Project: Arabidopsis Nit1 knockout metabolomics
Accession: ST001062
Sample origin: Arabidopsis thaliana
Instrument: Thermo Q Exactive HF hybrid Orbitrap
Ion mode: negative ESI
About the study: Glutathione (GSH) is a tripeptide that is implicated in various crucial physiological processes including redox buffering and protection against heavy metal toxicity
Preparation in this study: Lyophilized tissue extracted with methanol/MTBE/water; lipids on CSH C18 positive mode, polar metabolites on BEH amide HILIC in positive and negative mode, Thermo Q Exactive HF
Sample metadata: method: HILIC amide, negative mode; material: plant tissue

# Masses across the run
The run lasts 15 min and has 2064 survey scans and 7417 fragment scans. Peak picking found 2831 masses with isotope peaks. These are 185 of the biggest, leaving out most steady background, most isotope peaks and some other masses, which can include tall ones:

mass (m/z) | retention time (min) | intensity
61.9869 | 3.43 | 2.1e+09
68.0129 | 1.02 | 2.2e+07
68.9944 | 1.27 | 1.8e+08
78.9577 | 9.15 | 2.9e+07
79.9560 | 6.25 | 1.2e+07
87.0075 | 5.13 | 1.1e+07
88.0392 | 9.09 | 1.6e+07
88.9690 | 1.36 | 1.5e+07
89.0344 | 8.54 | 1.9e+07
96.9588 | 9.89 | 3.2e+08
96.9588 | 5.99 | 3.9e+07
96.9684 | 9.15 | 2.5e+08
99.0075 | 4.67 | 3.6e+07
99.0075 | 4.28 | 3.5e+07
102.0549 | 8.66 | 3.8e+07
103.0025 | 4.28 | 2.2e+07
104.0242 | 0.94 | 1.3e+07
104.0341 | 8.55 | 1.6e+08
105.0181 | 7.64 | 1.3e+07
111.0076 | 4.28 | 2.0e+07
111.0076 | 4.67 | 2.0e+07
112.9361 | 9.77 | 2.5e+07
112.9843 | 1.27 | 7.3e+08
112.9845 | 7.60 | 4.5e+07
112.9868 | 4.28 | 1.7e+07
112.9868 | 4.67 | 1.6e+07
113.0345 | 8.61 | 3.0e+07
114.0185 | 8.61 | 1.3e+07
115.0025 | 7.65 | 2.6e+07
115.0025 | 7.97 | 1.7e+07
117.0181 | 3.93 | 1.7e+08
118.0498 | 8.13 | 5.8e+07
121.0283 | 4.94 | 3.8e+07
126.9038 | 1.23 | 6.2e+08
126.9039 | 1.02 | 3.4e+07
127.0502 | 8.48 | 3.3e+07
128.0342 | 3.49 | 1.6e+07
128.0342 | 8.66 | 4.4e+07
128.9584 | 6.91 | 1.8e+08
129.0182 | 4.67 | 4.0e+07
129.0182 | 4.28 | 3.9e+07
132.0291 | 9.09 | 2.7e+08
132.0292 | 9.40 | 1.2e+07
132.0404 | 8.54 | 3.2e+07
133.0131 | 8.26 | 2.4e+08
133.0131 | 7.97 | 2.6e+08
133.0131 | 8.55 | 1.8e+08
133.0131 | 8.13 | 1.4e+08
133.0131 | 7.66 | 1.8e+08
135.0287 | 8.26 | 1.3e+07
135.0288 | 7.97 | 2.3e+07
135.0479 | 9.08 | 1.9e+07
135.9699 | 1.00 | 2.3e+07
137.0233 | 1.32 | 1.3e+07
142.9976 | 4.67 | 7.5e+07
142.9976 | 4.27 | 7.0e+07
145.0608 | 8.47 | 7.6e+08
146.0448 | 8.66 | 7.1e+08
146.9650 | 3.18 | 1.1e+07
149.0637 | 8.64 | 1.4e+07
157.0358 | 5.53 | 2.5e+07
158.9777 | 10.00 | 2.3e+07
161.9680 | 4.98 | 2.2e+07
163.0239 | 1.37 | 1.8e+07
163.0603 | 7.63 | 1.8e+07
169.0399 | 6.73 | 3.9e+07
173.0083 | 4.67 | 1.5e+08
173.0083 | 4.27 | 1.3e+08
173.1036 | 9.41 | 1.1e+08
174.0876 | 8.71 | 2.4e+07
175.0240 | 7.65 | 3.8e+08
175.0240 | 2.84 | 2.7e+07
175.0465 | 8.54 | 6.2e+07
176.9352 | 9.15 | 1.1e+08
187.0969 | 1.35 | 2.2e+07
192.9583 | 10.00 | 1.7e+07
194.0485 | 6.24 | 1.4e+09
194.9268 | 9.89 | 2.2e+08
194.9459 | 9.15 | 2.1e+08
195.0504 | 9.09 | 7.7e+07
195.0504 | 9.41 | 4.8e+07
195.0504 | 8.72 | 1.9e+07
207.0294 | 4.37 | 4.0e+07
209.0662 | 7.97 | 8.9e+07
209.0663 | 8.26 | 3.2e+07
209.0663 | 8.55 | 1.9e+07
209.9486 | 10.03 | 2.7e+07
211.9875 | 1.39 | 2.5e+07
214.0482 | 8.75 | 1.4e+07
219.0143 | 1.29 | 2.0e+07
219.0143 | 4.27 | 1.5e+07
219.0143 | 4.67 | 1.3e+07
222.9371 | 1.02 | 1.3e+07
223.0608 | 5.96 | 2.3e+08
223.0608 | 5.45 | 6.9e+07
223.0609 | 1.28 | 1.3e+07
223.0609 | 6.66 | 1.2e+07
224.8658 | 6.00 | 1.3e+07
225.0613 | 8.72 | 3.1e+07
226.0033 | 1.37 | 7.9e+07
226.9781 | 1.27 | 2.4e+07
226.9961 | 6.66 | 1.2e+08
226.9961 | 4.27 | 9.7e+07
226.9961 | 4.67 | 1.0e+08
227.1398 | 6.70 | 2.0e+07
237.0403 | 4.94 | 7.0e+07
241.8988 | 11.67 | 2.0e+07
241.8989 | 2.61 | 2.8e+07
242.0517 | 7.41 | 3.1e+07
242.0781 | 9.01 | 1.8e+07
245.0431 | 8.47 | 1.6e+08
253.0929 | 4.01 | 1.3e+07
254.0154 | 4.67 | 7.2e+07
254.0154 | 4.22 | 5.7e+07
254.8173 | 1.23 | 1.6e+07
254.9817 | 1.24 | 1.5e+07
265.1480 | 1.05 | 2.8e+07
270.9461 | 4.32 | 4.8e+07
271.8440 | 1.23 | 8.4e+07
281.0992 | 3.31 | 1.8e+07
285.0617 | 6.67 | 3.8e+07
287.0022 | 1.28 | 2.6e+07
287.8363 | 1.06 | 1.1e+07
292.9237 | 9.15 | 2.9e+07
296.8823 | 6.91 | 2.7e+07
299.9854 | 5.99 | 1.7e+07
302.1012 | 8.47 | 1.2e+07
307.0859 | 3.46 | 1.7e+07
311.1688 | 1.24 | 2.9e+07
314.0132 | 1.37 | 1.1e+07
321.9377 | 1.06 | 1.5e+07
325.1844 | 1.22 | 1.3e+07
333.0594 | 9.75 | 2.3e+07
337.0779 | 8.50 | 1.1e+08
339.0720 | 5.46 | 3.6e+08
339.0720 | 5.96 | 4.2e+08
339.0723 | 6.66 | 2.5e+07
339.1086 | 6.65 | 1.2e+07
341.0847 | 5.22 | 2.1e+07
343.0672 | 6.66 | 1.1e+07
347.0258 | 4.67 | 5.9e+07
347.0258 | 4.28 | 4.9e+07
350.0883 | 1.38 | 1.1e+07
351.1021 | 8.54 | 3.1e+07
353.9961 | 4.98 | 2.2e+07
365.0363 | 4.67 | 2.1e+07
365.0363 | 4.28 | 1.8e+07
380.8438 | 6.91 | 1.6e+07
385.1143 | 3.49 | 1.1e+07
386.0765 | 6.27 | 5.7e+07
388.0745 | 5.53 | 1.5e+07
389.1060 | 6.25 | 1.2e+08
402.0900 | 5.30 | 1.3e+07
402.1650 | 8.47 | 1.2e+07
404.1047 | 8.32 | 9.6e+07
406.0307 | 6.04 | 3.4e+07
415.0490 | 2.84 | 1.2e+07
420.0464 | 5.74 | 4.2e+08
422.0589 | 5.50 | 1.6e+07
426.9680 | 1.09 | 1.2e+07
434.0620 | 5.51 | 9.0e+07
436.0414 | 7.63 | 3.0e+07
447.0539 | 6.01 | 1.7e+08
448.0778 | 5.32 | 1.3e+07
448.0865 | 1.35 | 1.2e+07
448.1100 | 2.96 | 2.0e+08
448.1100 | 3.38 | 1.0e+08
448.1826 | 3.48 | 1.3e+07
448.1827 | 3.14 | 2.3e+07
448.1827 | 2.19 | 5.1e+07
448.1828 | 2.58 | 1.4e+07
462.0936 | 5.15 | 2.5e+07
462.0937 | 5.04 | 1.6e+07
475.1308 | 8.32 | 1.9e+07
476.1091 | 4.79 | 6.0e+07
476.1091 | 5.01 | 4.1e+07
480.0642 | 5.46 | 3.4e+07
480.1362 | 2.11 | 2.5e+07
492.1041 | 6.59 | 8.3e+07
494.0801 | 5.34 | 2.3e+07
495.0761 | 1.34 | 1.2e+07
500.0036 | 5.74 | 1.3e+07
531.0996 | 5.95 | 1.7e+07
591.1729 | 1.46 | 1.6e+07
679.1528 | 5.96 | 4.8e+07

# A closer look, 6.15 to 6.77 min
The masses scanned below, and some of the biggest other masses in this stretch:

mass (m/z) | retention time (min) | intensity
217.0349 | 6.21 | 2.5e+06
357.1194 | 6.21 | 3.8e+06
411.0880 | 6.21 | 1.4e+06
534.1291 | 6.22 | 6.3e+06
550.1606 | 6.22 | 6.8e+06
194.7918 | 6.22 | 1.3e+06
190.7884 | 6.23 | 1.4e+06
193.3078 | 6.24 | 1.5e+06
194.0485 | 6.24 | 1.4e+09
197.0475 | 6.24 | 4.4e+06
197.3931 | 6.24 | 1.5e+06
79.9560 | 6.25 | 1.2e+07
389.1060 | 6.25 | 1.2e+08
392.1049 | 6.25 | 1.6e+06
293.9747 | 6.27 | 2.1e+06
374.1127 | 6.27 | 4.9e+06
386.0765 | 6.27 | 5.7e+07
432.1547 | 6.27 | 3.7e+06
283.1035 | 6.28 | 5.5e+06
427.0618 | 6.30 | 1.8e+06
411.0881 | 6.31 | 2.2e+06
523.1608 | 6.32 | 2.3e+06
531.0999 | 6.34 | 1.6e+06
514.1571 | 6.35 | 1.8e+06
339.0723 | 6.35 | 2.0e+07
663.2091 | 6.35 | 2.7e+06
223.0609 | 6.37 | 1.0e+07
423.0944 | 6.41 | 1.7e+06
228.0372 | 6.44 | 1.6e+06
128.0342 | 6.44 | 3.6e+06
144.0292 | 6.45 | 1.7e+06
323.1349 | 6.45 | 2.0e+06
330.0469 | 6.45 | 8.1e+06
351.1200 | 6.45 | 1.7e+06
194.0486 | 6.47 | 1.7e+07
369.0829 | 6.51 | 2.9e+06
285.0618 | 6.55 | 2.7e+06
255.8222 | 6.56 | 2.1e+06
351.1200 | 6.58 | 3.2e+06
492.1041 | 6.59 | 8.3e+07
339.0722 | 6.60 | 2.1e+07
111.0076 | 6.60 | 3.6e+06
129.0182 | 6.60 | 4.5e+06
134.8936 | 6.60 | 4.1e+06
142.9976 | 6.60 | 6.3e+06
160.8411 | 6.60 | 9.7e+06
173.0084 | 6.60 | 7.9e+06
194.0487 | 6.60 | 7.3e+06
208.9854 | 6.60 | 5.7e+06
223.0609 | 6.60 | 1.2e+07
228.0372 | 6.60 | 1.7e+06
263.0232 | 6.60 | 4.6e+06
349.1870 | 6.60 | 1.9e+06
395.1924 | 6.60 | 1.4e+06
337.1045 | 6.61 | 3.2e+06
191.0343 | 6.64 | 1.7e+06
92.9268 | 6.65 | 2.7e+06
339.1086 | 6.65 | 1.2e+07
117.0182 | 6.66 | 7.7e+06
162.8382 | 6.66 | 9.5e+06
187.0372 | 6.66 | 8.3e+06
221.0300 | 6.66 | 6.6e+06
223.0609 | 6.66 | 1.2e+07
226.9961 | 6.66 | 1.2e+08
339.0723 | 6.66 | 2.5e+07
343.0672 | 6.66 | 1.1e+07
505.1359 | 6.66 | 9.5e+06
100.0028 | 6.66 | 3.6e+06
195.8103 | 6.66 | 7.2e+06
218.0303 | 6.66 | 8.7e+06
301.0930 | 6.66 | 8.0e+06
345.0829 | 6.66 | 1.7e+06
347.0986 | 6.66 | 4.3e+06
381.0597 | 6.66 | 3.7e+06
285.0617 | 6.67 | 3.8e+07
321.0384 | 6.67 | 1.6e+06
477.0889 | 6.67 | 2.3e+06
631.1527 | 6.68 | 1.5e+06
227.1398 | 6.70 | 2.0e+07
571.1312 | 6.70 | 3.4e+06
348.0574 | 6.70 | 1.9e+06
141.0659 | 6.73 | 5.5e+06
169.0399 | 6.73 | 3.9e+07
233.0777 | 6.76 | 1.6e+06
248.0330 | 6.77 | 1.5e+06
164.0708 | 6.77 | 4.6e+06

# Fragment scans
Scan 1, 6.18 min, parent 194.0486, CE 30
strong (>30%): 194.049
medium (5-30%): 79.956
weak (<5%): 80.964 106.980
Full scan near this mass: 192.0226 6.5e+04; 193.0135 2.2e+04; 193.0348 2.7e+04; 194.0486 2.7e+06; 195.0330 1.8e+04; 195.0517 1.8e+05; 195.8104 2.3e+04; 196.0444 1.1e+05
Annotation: C6H13NO4S, seen as [M-H]-; assigned to MES, O=S(=O)(O)CCN1CCOCC1.
Structure candidates for C6H13NO4S [M-H]-, most likely first:
- MES, O=S(=O)(O)CCN1CCOCC1: 0.91
- none of these: 0.09
Annotated peaks:
- 194.049: precursor
- 106.980: C2H3O3S- (loss of C4H9NO)
- 80.964: HO3S-

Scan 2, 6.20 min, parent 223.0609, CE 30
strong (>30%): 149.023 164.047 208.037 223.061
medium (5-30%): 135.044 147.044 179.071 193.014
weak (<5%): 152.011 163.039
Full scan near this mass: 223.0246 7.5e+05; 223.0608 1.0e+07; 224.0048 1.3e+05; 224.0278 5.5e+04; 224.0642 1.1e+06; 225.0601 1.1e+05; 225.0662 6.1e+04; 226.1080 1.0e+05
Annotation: Putatively Sinapic acid (C11H12O5, [M-H]-): c1(OC)cc(C=CC(=O)O)cc(OC)c1O No standard was run, so an isomer is possible. Compound class: Phenylpropanoids and polyketides > Cinnamic acids and derivatives.
Annotated peaks:
- 223.061: precursor
- 193.014: C9H5O5- (loss of C2H6)
- 179.071: C10H11O3- (loss of CO2)
- 163.039: C9H7O3- coumarate
- 149.023: C8H5O3- (loss of C3H6O2)
- 135.044: C8H7O2- (loss of C3H4O3)

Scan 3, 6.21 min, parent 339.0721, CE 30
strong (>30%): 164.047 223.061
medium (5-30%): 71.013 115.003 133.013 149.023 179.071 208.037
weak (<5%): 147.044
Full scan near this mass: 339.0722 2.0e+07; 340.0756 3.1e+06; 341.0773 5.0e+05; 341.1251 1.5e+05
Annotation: Putatively Sinapoyl malate (C15H16O9, [M-H]-): COc1cc(C=CC(=O)OC(CC(=O)O)C(=O)O)cc(OC)c1O. (Cinnamic acids and derivatives).
Annotated peaks:
- 223.061: C11H11O5- (*OC(=O)C=Cc1cc(OC)c(O)c(OC)c1)
- 179.071: C10H11O3- (*C=Cc1cc(OC)c(O)c(OC)c1)
- 149.023: C8H5O3-
- 147.044: C9H7O2-
- 133.013: C4H5O5- (*OC(CC(=O)O)C(=O)O)
- 115.003: C4H3O4- (*C(CC(=O)O)C(=O)O)
- 71.013: C3H3O2-

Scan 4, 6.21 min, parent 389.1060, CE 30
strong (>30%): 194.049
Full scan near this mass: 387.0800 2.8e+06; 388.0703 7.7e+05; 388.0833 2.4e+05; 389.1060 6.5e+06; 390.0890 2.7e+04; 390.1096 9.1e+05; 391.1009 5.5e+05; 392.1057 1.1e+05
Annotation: Best ion formula, uncertain: C12H25N2O8S2-.
Annotated peaks:
- 194.049: C6H12NO4S-

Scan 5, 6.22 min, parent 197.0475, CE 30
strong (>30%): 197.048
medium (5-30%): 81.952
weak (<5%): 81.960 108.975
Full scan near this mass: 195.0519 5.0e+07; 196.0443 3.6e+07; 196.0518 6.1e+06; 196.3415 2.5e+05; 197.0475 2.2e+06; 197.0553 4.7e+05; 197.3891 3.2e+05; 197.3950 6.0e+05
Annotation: Likely inorganic or metal-containing ion.

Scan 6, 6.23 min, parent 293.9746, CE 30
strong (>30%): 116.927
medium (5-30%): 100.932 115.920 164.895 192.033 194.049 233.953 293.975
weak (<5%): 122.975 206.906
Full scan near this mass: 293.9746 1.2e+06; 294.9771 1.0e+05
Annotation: Best ion formula, uncertain: C8H8NO7S2-. Possibly formed in the source. Much of the strong signal is not assigned to this ion.

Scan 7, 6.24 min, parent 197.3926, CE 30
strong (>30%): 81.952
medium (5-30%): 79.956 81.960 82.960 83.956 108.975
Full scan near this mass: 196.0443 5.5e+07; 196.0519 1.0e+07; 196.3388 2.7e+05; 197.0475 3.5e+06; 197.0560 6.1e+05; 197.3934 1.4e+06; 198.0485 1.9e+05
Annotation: Likely inorganic or metal-containing ion. The spectrum may be mixed.

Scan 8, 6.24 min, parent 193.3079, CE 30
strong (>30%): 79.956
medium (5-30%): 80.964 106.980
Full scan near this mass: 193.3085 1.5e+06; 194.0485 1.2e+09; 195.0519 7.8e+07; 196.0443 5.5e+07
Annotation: Likely inorganic or metal-containing ion.

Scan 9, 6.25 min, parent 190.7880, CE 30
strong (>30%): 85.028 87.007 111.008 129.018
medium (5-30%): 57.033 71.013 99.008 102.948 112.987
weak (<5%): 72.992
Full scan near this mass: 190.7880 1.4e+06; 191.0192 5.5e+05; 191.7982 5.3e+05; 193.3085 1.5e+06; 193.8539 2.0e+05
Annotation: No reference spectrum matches. No formula scored well.

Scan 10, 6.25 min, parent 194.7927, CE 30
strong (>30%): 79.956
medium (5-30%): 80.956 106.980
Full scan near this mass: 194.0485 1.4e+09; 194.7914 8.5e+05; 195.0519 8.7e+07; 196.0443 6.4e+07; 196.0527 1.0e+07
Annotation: Likely inorganic or metal-containing ion. A better scan would help confirm this. The spectrum may be mixed.

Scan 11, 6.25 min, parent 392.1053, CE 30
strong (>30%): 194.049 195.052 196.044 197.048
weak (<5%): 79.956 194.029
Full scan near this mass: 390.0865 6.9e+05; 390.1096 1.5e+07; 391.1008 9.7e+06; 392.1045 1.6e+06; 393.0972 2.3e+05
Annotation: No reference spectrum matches. Formula candidates: C15H22NO9S-, score 0.15.

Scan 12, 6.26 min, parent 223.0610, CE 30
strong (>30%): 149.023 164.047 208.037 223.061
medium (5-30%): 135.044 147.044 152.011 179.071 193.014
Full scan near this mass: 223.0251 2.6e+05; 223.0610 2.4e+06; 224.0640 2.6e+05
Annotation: [M-H]-, C11H12O5, COc1cc(C=CC(=O)O)cc(OC)c1O, Sinapic acid [level 2] Isomers are not excluded. Compound class: Phenylpropanoids and polyketides > Cinnamic acids and derivatives.
Annotated peaks:
- 223.061: precursor
- 193.014: C9H5O5- (loss of C2H6)
- 179.071: C10H11O3- (loss of CO2)
- 149.023: C8H5O3- (loss of C3H6O2)
- 135.044: C8H7O2- (loss of C3H4O3)

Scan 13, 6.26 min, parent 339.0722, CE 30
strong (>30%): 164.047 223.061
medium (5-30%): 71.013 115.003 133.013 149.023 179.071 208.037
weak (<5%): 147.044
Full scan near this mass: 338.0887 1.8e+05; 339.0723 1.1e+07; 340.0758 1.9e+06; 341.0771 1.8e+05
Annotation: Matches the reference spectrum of Sinapoyl malate. Formula C15H16O9, ion [M-H]-, structure Oc1c(OC)cc(C=CC(=O)OC(CC(=O)O)C(=O)O)cc1OC. Belongs to Phenylpropanoids and polyketides / Cinnamic acids and derivatives.
Annotated peaks:
- 223.061: C11H11O5- (*OC(=O)C=Cc1cc(OC)c(O)c(OC)c1)
- 179.071: C10H11O3- (*C=Cc1cc(OC)c(O)c(OC)c1)
- 149.023: C8H5O3-
- 147.044: C9H7O2-
- 133.013: C4H5O5- (*OC(CC(=O)O)C(=O)O)
- 115.003: C4H3O4- (*C(CC(=O)O)C(=O)O)
- 71.013: C3H3O2-

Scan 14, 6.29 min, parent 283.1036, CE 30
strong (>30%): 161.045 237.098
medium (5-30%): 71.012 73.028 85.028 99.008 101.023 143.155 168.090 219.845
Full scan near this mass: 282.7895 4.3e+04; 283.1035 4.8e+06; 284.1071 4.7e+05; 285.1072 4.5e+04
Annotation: The ion is C10H19O9-. Class: Organooxygen compounds.
Annotated peaks:
- 237.098: C9H17O7- (loss of CH2O2)
- 161.045: C6H9O5-
- 101.023: C4H5O3-
- 99.008: C4H3O3-
- 85.028: C4H5O2-
- 73.028: C3H5O2-
- 71.012: C3H3O2-

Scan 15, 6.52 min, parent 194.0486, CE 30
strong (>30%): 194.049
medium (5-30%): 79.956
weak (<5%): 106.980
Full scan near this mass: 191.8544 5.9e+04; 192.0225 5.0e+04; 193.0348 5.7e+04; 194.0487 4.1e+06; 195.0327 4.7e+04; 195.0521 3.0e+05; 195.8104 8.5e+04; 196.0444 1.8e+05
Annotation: C6H13NO4S, seen as [M-H]-; assigned to MES, O=S(=O)(O)CCN1CCOCC1.
Structure candidates for C6H13NO4S [M-H]-, most likely first:
- MES, O=S(=O)(O)CCN1CCOCC1: 0.91
- none of these: 0.09
Annotated peaks:
- 194.049: precursor
- 106.980: C2H3O3S- (loss of C4H9NO)

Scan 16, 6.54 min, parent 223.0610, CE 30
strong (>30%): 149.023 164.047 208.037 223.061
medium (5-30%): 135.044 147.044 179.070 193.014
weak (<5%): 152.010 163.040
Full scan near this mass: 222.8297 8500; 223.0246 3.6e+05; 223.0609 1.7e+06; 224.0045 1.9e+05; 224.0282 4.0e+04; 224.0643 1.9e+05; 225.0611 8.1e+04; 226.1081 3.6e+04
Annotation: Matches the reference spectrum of Sinapic acid. Formula C11H12O5, ion [M-H]-, structure COc1cc(C=CC(=O)O)cc(OC)c1O. Isomers are not excluded. Compound class: Phenylpropanoids and polyketides / Cinnamic acids and derivatives.
Annotated peaks:
- 223.061: precursor
- 193.014: C9H5O5- (loss of C2H6)
- 179.070: C10H11O3- (loss of CO2)
- 163.040: C9H7O3- coumarate
- 149.023: C8H5O3- (loss of C3H6O2)
- 135.044: C8H7O2- (loss of C3H4O3)

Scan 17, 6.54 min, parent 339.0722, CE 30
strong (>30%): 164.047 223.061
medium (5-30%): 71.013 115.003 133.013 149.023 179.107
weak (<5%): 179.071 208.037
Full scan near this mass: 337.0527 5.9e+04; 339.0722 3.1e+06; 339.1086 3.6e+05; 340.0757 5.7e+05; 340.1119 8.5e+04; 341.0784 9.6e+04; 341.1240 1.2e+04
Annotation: [M-H]- of Sinapoyl malate (C15H16O9); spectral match. c1(OC)cc(C=CC(=O)OC(CC(=O)O)C(=O)O)cc(OC)c1O. Class: Phenylpropanoids and polyketides > Cinnamic acids and derivatives.
Annotated peaks:
- 223.061: C11H11O5- (*OC(=O)C=Cc1cc(OC)c(O)c(OC)c1)
- 179.071: C10H11O3- (*C=Cc1cc(OC)c(O)c(OC)c1)
- 149.023: C8H5O3-
- 133.013: C4H5O5- (*OC(CC(=O)O)C(=O)O)
- 115.003: C4H3O4- (*C(CC(=O)O)C(=O)O)
- 71.013: C3H3O2-

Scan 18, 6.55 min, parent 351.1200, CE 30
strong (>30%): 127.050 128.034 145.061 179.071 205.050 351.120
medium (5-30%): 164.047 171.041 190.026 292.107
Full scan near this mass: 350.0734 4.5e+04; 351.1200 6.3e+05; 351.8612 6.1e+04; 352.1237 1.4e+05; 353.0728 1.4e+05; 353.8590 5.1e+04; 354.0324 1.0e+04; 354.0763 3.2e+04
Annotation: The ion is C16H19N2O7-. Class: Carboxylic acids and derivatives.
Annotated peaks:
- 351.120: precursor
- 205.050: C11H9O4-
- 179.071: C10H11O3-
- 171.041: C6H7N2O4-
- 145.061: C5H9N2O3-
- 128.034: C5H6NO3-
- 127.050: C5H7N2O2-

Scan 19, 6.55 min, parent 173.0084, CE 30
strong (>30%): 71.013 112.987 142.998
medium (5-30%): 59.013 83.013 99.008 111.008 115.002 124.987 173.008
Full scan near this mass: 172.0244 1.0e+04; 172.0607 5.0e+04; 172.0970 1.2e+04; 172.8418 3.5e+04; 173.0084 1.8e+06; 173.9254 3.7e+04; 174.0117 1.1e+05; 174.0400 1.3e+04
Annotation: C6H6O6, seen as [M-H]-. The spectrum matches Dehydroascorbic acid, O=C1OC(C(O)CO)C(=O)C1=O (MSI level 2). Stereochemistry is not determined. Belongs to Organoheterocyclic compounds > Lactones.
Annotated peaks:
- 173.008: precursor
- 142.998: C5H3O5- (loss of CH2O)
- 115.002: C4H3O4- (loss of C2H2O2)
- 112.987: C4HO4- (*C1OC(=O)C(=O)C1=O)
- 111.008: C5H3O3- (loss of CH2O3)
- 99.008: C4H3O3- (loss of C2H2O3)
- 83.013: C4H3O2- (loss of C2H2O4)
- 71.013: C3H3O2-
- 59.013: C2H3O2- acetate or sugar cross-ring ion

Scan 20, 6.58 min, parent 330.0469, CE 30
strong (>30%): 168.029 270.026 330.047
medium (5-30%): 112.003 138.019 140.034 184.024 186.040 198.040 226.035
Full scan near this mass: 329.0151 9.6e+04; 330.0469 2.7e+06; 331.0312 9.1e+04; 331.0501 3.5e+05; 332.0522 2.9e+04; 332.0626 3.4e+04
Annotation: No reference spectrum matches. No formula scored well. Small ions: 140.034 C6H6NO3-, 112.003 C4H2NO3-.

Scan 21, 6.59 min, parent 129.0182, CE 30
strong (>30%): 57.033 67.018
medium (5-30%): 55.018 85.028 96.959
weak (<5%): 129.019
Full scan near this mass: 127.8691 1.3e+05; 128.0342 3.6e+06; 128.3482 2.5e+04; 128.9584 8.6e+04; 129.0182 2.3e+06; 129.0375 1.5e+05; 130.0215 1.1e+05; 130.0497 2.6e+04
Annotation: The ion is C5H5O4-.
Annotated peaks:
- 129.019: precursor
- 85.028: C4H5O2- (loss of CO2)
- 67.018: C4H3O- (loss of CH2O3)
- 57.033: C3H5O- (loss of C2O3)
- 55.018: C3H3O- (loss of C2H2O3)

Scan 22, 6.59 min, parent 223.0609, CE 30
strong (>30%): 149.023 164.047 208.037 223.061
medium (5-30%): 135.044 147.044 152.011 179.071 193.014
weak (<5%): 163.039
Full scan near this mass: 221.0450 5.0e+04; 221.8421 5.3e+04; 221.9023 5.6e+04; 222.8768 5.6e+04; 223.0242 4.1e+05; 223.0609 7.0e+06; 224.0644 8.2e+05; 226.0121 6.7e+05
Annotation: Comes out with scan 17, which has this ion among its fragments, so it may be a piece broken off in the ion source. Without that clue: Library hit: Sinapic acid; C11H12O5; [M-H]-; COc1cc(C=CC(=O)O)cc(OC)c1O. Belongs to Cinnamic acids and derivatives.
Annotated peaks:
- 223.061: precursor
- 193.014: C9H5O5- (loss of C2H6)
- 179.071: C10H11O3- (loss of CO2)
- 163.039: C9H7O3- coumarate
- 149.023: C8H5O3- (loss of C3H6O2)
- 147.044: C9H7O2- (loss of C2H4O3)
- 135.044: C8H7O2- (loss of C3H4O3)

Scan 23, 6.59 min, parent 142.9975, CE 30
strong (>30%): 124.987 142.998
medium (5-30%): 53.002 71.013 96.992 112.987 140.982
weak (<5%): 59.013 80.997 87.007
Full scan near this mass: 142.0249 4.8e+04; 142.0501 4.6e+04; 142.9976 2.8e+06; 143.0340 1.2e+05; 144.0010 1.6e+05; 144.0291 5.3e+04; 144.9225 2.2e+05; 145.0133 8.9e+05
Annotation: The ion is C5H3O5-.
Annotated peaks:
- 142.998: precursor
- 112.987: C4HO4- (loss of CH2O)
- 96.992: C4HO3- (loss of CH2O2)
- 87.007: C3H3O3- (loss of C2O2)
- 80.997: C4HO2- (loss of CH2O3)
- 71.013: C3H3O2- (loss of C2O3)
- 59.013: C2H3O2- (loss of C3O3)
- 53.002: C3HO- (loss of C2H2O4)

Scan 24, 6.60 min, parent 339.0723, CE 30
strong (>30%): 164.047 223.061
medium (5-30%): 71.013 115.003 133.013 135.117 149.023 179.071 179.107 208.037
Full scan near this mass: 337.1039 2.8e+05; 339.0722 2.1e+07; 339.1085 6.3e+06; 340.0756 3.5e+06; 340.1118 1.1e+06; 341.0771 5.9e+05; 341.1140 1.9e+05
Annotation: C15H16O9, [M-H]-: Sinapoyl malate or an isomer (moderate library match). COc1cc(C=CC(=O)OC(CC(=O)O)C(=O)O)cc(OC)c1O. (Phenylpropanoids and polyketides / Cinnamic acids and derivatives).
Annotated peaks:
- 223.061: C11H11O5-
- 179.071: C10H11O3-
- 149.023: C8H5O3-
- 133.013: C4H5O5-
- 115.003: C4H3O4-
- 71.013: C3H3O2-

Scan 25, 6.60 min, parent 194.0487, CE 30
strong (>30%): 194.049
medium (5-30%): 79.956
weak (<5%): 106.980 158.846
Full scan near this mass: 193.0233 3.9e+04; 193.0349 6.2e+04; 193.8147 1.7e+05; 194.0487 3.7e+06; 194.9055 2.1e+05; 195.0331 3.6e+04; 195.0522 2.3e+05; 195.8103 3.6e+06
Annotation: [M-H]- of C6H13NO4S, probably MES, O=S(=O)(O)CCN1CCOCC1.
Structure candidates for C6H13NO4S [M-H]-, most likely first:
- MES, O=S(=O)(O)CCN1CCOCC1: 0.89
- none of these: 0.11
Annotated peaks:
- 194.049: precursor
- 106.980: C2H3O3S- (loss of C4H9NO)

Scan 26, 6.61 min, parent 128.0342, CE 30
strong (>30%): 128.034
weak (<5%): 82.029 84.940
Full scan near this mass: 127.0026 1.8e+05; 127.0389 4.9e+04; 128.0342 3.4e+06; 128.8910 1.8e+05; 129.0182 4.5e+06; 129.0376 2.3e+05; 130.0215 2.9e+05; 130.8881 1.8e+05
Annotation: The ion is C5H6NO3-. Class: Carboxylic acids and derivatives. A better scan would help confirm this.
Annotated peaks:
- 128.034: precursor
- 82.029: C4H4NO- (loss of CH2O2)

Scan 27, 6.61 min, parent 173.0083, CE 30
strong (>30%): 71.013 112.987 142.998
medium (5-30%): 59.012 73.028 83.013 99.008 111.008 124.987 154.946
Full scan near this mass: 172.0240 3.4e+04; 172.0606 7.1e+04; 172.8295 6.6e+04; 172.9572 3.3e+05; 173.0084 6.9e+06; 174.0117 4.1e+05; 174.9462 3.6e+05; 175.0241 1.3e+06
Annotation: Neutral formula C6H6O6 ([M-H]-); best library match Dehydroascorbic acid, SMILES O=C1OC(C(O)CO)C(=O)C1=O. Compound class: Lactones.
Annotated peaks:
- 142.998: C5H3O5- (loss of CH2O)
- 112.987: C4HO4- (*C1OC(=O)C(=O)C1=O)
- 111.008: C5H3O3- (loss of CH2O3)
- 99.008: C4H3O3- (loss of C2H2O3)
- 83.013: C4H3O2- (loss of C2H2O4)
- 73.028: C3H5O2- (loss of C3O4)
- 71.013: C3H3O2-
- 59.012: C2H3O2- acetate or sugar cross-ring ion

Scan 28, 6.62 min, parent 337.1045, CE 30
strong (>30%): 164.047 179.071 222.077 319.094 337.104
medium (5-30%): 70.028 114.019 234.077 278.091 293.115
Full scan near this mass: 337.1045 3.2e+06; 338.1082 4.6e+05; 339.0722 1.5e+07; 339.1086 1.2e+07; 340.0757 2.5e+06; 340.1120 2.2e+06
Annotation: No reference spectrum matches. No formula scored well. Small ions: 114.019 C4H4NO3-, 70.028 C3H4NO-.

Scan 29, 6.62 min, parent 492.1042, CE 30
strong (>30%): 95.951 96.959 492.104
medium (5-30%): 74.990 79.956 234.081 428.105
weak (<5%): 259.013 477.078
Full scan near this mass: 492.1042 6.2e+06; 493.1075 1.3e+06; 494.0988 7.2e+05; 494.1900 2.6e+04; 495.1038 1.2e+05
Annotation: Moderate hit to (Methylsulfinyl)octyl glucosinolate, CS(=O)CCCCCCCCC(=NOS(=O)(=O)O)SC1OC(CO)C(O)C(O)C1O; C16H31NO10S3 as [M-H]-. The formula is firmer than the structure. Compound class: Organic oxygen compounds > Organooxygen compounds.
Annotated peaks:
- 492.104: precursor
- 96.959: HO4S-
- 74.990: C2H3OS-

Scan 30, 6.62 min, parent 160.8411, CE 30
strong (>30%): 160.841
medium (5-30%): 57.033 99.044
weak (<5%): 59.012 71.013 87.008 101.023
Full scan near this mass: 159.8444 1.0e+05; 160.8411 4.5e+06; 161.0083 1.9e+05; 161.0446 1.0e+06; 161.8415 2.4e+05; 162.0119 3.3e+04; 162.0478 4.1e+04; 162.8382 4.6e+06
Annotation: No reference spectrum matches. No formula scored well.

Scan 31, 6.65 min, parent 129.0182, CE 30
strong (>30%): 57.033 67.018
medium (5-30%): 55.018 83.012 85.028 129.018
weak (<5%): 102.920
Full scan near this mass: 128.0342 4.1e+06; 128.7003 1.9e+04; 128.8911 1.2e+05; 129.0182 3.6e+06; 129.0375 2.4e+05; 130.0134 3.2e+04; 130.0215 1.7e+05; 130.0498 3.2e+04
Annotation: The ion is C5H5O4-.
Annotated peaks:
- 129.018: precursor
- 85.028: C4H5O2- (loss of CO2)
- 83.012: C4H3O2- (loss of CH2O2)
- 67.018: C4H3O- (loss of CH2O3)
- 57.033: C3H5O- (loss of C2O3)
- 55.018: C3H3O- (loss of C2H2O3)

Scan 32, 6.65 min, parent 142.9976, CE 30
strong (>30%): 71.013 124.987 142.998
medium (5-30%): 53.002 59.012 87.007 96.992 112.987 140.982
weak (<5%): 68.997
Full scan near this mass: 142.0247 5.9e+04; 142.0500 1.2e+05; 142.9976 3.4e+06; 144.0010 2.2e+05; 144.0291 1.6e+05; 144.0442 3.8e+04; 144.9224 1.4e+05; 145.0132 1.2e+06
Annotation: The ion is C5H3O5-.
Annotated peaks:
- 142.998: precursor
- 112.987: C4HO4- (loss of CH2O)
- 96.992: C4HO3- (loss of CH2O2)
- 87.007: C3H3O3- (loss of C2O2)
- 71.013: C3H3O2- (loss of C2O3)
- 68.997: C3HO2- (loss of C2H2O3)
- 59.012: C2H3O2- (loss of C3O3)
- 53.002: C3HO- (loss of C2H2O4)

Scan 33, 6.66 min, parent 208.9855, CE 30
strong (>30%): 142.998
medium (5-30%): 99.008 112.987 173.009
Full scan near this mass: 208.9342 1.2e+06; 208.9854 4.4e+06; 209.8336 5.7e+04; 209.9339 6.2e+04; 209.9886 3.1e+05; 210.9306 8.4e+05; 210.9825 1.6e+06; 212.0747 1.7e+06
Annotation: [M+Cl]- of C6H6O6; a weak lead is Dehydroascorbic acid, O=C1OC(C(O)CO)C(=O)C1=O or something close to it.
Structure candidates for C6H6O6 [M+Cl]-, most likely first:
- Dehydroascorbic acid, O=C1OC(C(O)CO)C(=O)C1=O: 0.40
- none of these: 0.60
Annotated peaks:
- 173.009: C6H5O6- (loss of HCl)
- 142.998: C5H3O5- (loss of CH3ClO)
- 112.987: C4HO4- (loss of C2H5ClO2)
- 99.008: C4H3O3-

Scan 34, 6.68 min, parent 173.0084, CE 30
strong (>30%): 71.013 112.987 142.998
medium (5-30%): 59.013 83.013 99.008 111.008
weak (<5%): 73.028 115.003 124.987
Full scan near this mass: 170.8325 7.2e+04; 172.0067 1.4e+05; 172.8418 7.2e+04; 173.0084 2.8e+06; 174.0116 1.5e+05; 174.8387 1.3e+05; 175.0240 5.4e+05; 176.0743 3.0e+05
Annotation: Putatively Dehydroascorbic acid (C6H6O6, [M-H]-): O=C1OC(C(O)CO)C(=O)C1=O A positional isomer or stereoisomer could give the same spectrum. Compound class: Organoheterocyclic compounds > Lactones.
Annotated peaks:
- 142.998: C5H3O5- (loss of CH2O)
- 115.003: C4H3O4- (loss of C2H2O2)
- 112.987: C4HO4- (*C1OC(=O)C(=O)C1=O)
- 111.008: C5H3O3- (loss of CH2O3)
- 99.008: C4H3O3- (loss of C2H2O3)
- 83.013: C4H3O2- (loss of C2H2O4)
- 73.028: C3H5O2- (loss of C3O4)
- 71.013: C3H3O2-
- 59.013: C2H3O2- acetate or sugar cross-ring ion

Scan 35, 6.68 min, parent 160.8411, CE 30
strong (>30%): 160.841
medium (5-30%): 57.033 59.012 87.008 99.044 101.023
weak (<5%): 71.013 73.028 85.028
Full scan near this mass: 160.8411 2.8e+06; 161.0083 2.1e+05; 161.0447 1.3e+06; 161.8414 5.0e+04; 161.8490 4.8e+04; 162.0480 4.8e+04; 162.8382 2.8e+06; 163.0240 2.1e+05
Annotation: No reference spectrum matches. No formula scored well.

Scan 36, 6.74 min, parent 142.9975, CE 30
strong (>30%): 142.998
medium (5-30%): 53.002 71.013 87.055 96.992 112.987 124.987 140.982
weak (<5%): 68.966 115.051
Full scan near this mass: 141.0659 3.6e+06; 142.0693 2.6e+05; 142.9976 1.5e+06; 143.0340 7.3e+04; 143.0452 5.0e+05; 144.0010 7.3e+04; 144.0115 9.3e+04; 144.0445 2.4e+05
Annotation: The ion is C5H3O5-.
Annotated peaks:
- 142.998: precursor
- 112.987: C4HO4- (loss of CH2O)
- 96.992: C4HO3- (loss of CH2O2)
- 71.013: C3H3O2- (loss of C2O3)
- 53.002: C3HO- (loss of C2H2O4)

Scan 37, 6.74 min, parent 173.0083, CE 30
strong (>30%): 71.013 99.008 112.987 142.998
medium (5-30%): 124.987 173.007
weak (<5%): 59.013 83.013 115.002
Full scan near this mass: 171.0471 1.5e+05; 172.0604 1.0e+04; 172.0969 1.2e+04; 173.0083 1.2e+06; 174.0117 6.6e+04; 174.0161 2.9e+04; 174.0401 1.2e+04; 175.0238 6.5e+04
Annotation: C6H6O6, seen as [M-H]-. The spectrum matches Dehydroascorbic acid, O=C1OC(C(O)CO)C(=O)C1=O (MSI level 2). No standard was run, so an isomer is possible. Compound class: Lactones.
Annotated peaks:
- 173.007: precursor
- 142.998: C5H3O5- (loss of CH2O)
- 115.002: C4H3O4- (loss of C2H2O2)
- 112.987: C4HO4- (*C1OC(=O)C(=O)C1=O)
- 99.008: C4H3O3- (loss of C2H2O3)
- 83.013: C4H3O2- (loss of C2H2O4)
- 71.013: C3H3O2-
- 59.013: C2H3O2- acetate or sugar cross-ring ion

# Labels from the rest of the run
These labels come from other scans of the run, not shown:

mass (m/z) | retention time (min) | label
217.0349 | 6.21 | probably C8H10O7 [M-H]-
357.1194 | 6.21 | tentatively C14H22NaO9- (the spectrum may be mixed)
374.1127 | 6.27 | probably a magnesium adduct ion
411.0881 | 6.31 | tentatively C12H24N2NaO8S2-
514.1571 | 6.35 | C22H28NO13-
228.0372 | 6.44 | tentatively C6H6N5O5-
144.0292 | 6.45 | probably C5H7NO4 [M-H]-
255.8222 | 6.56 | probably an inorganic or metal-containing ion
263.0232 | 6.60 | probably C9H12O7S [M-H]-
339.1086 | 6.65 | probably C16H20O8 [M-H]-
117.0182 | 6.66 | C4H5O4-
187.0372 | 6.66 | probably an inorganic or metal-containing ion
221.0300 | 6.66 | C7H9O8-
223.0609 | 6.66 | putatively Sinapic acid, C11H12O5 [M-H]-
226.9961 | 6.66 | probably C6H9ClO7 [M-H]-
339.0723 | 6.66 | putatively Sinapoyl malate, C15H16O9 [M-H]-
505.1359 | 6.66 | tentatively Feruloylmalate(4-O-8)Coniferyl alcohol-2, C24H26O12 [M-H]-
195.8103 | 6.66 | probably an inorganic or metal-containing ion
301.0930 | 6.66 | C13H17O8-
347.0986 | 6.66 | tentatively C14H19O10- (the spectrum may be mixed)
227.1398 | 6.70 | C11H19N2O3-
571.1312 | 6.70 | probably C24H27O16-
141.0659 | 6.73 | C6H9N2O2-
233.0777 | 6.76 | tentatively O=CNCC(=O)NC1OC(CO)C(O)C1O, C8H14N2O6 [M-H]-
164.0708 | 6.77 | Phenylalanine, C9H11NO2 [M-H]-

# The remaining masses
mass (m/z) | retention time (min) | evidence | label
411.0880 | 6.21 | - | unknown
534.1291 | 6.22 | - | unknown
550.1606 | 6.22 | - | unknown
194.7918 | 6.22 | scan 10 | probably an inorganic or metal-containing ion
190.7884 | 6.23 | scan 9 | unknown
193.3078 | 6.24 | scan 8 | probably an inorganic or metal-containing ion
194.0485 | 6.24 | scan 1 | MES, C6H13NO4S [M-H]-, usually a lab contaminant
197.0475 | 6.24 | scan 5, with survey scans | probably an isotope peak of 194.0485
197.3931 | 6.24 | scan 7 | probably an inorganic or metal-containing ion
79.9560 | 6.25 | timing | probably an in-source fragment of the molecule that gives 194.0485 (MES), usually a lab contaminant
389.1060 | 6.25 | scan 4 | tentatively C12H25N2O8S2-
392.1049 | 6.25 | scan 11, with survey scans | probably an isotope peak of 389.1060
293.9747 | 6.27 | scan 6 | tentatively C8H8NO7S2- (the spectrum may be mixed)
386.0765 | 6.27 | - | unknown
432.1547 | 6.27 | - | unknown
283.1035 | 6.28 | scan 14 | C10H19O9-
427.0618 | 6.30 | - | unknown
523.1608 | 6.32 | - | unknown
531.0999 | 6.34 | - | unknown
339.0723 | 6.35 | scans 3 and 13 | putatively Sinapoyl malate, C15H16O9 [M-H]-
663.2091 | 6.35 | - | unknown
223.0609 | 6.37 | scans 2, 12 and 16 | putatively Sinapic acid, C11H12O5 [M-H]-
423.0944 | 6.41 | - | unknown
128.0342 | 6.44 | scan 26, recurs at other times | probably C5H6NO3- (perhaps background, or a peak's tail)
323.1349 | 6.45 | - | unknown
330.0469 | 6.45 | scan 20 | unknown
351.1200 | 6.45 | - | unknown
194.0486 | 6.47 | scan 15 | MES, C6H13NO4S [M-H]-, usually a lab contaminant
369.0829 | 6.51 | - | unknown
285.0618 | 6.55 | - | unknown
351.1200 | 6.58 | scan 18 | C16H19N2O7-
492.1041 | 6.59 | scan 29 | tentatively (Methylsulfinyl)octyl glucosinolate or an isomer, C16H31NO10S3 [M-H]-
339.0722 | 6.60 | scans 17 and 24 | putatively Sinapoyl malate, C15H16O9 [M-H]-
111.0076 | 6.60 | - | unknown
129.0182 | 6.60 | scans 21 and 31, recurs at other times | C5H5O4- (perhaps background, or a peak's tail)
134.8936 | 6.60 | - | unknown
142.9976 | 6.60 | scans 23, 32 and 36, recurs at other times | C5H3O5- (perhaps background, or a peak's tail)
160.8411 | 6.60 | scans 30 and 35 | unknown
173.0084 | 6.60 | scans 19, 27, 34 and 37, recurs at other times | putatively Dehydroascorbic acid, C6H6O6 [M-H]- (perhaps background, or a peak's tail)
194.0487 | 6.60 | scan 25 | likely MES, C6H13NO4S [M-H]-, usually a lab contaminant
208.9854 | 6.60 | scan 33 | tentatively Dehydroascorbic acid or an isomer, C6H6O6 [M+Cl]-
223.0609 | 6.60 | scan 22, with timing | putatively Sinapic acid, C11H12O5 [M-H]-, though it may just be an in-source fragment of the molecule that gives 339.0722 (putatively Sinapoyl malate)
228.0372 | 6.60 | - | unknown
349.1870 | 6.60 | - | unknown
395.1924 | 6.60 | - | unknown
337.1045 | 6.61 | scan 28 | unknown
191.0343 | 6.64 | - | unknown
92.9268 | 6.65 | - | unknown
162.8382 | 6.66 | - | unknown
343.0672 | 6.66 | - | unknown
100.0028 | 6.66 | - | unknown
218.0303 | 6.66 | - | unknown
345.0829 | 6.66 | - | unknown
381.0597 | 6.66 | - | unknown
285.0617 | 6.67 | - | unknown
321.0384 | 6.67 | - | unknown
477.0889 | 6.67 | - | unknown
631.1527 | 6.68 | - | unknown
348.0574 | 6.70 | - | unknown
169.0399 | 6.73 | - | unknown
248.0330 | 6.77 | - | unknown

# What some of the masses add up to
- At 6.24 min, 2 masses probably come from one molecule, MES (C6H13NO4S), usually a lab contaminant: 194.0485 [M-H]- and 79.9560 fragment.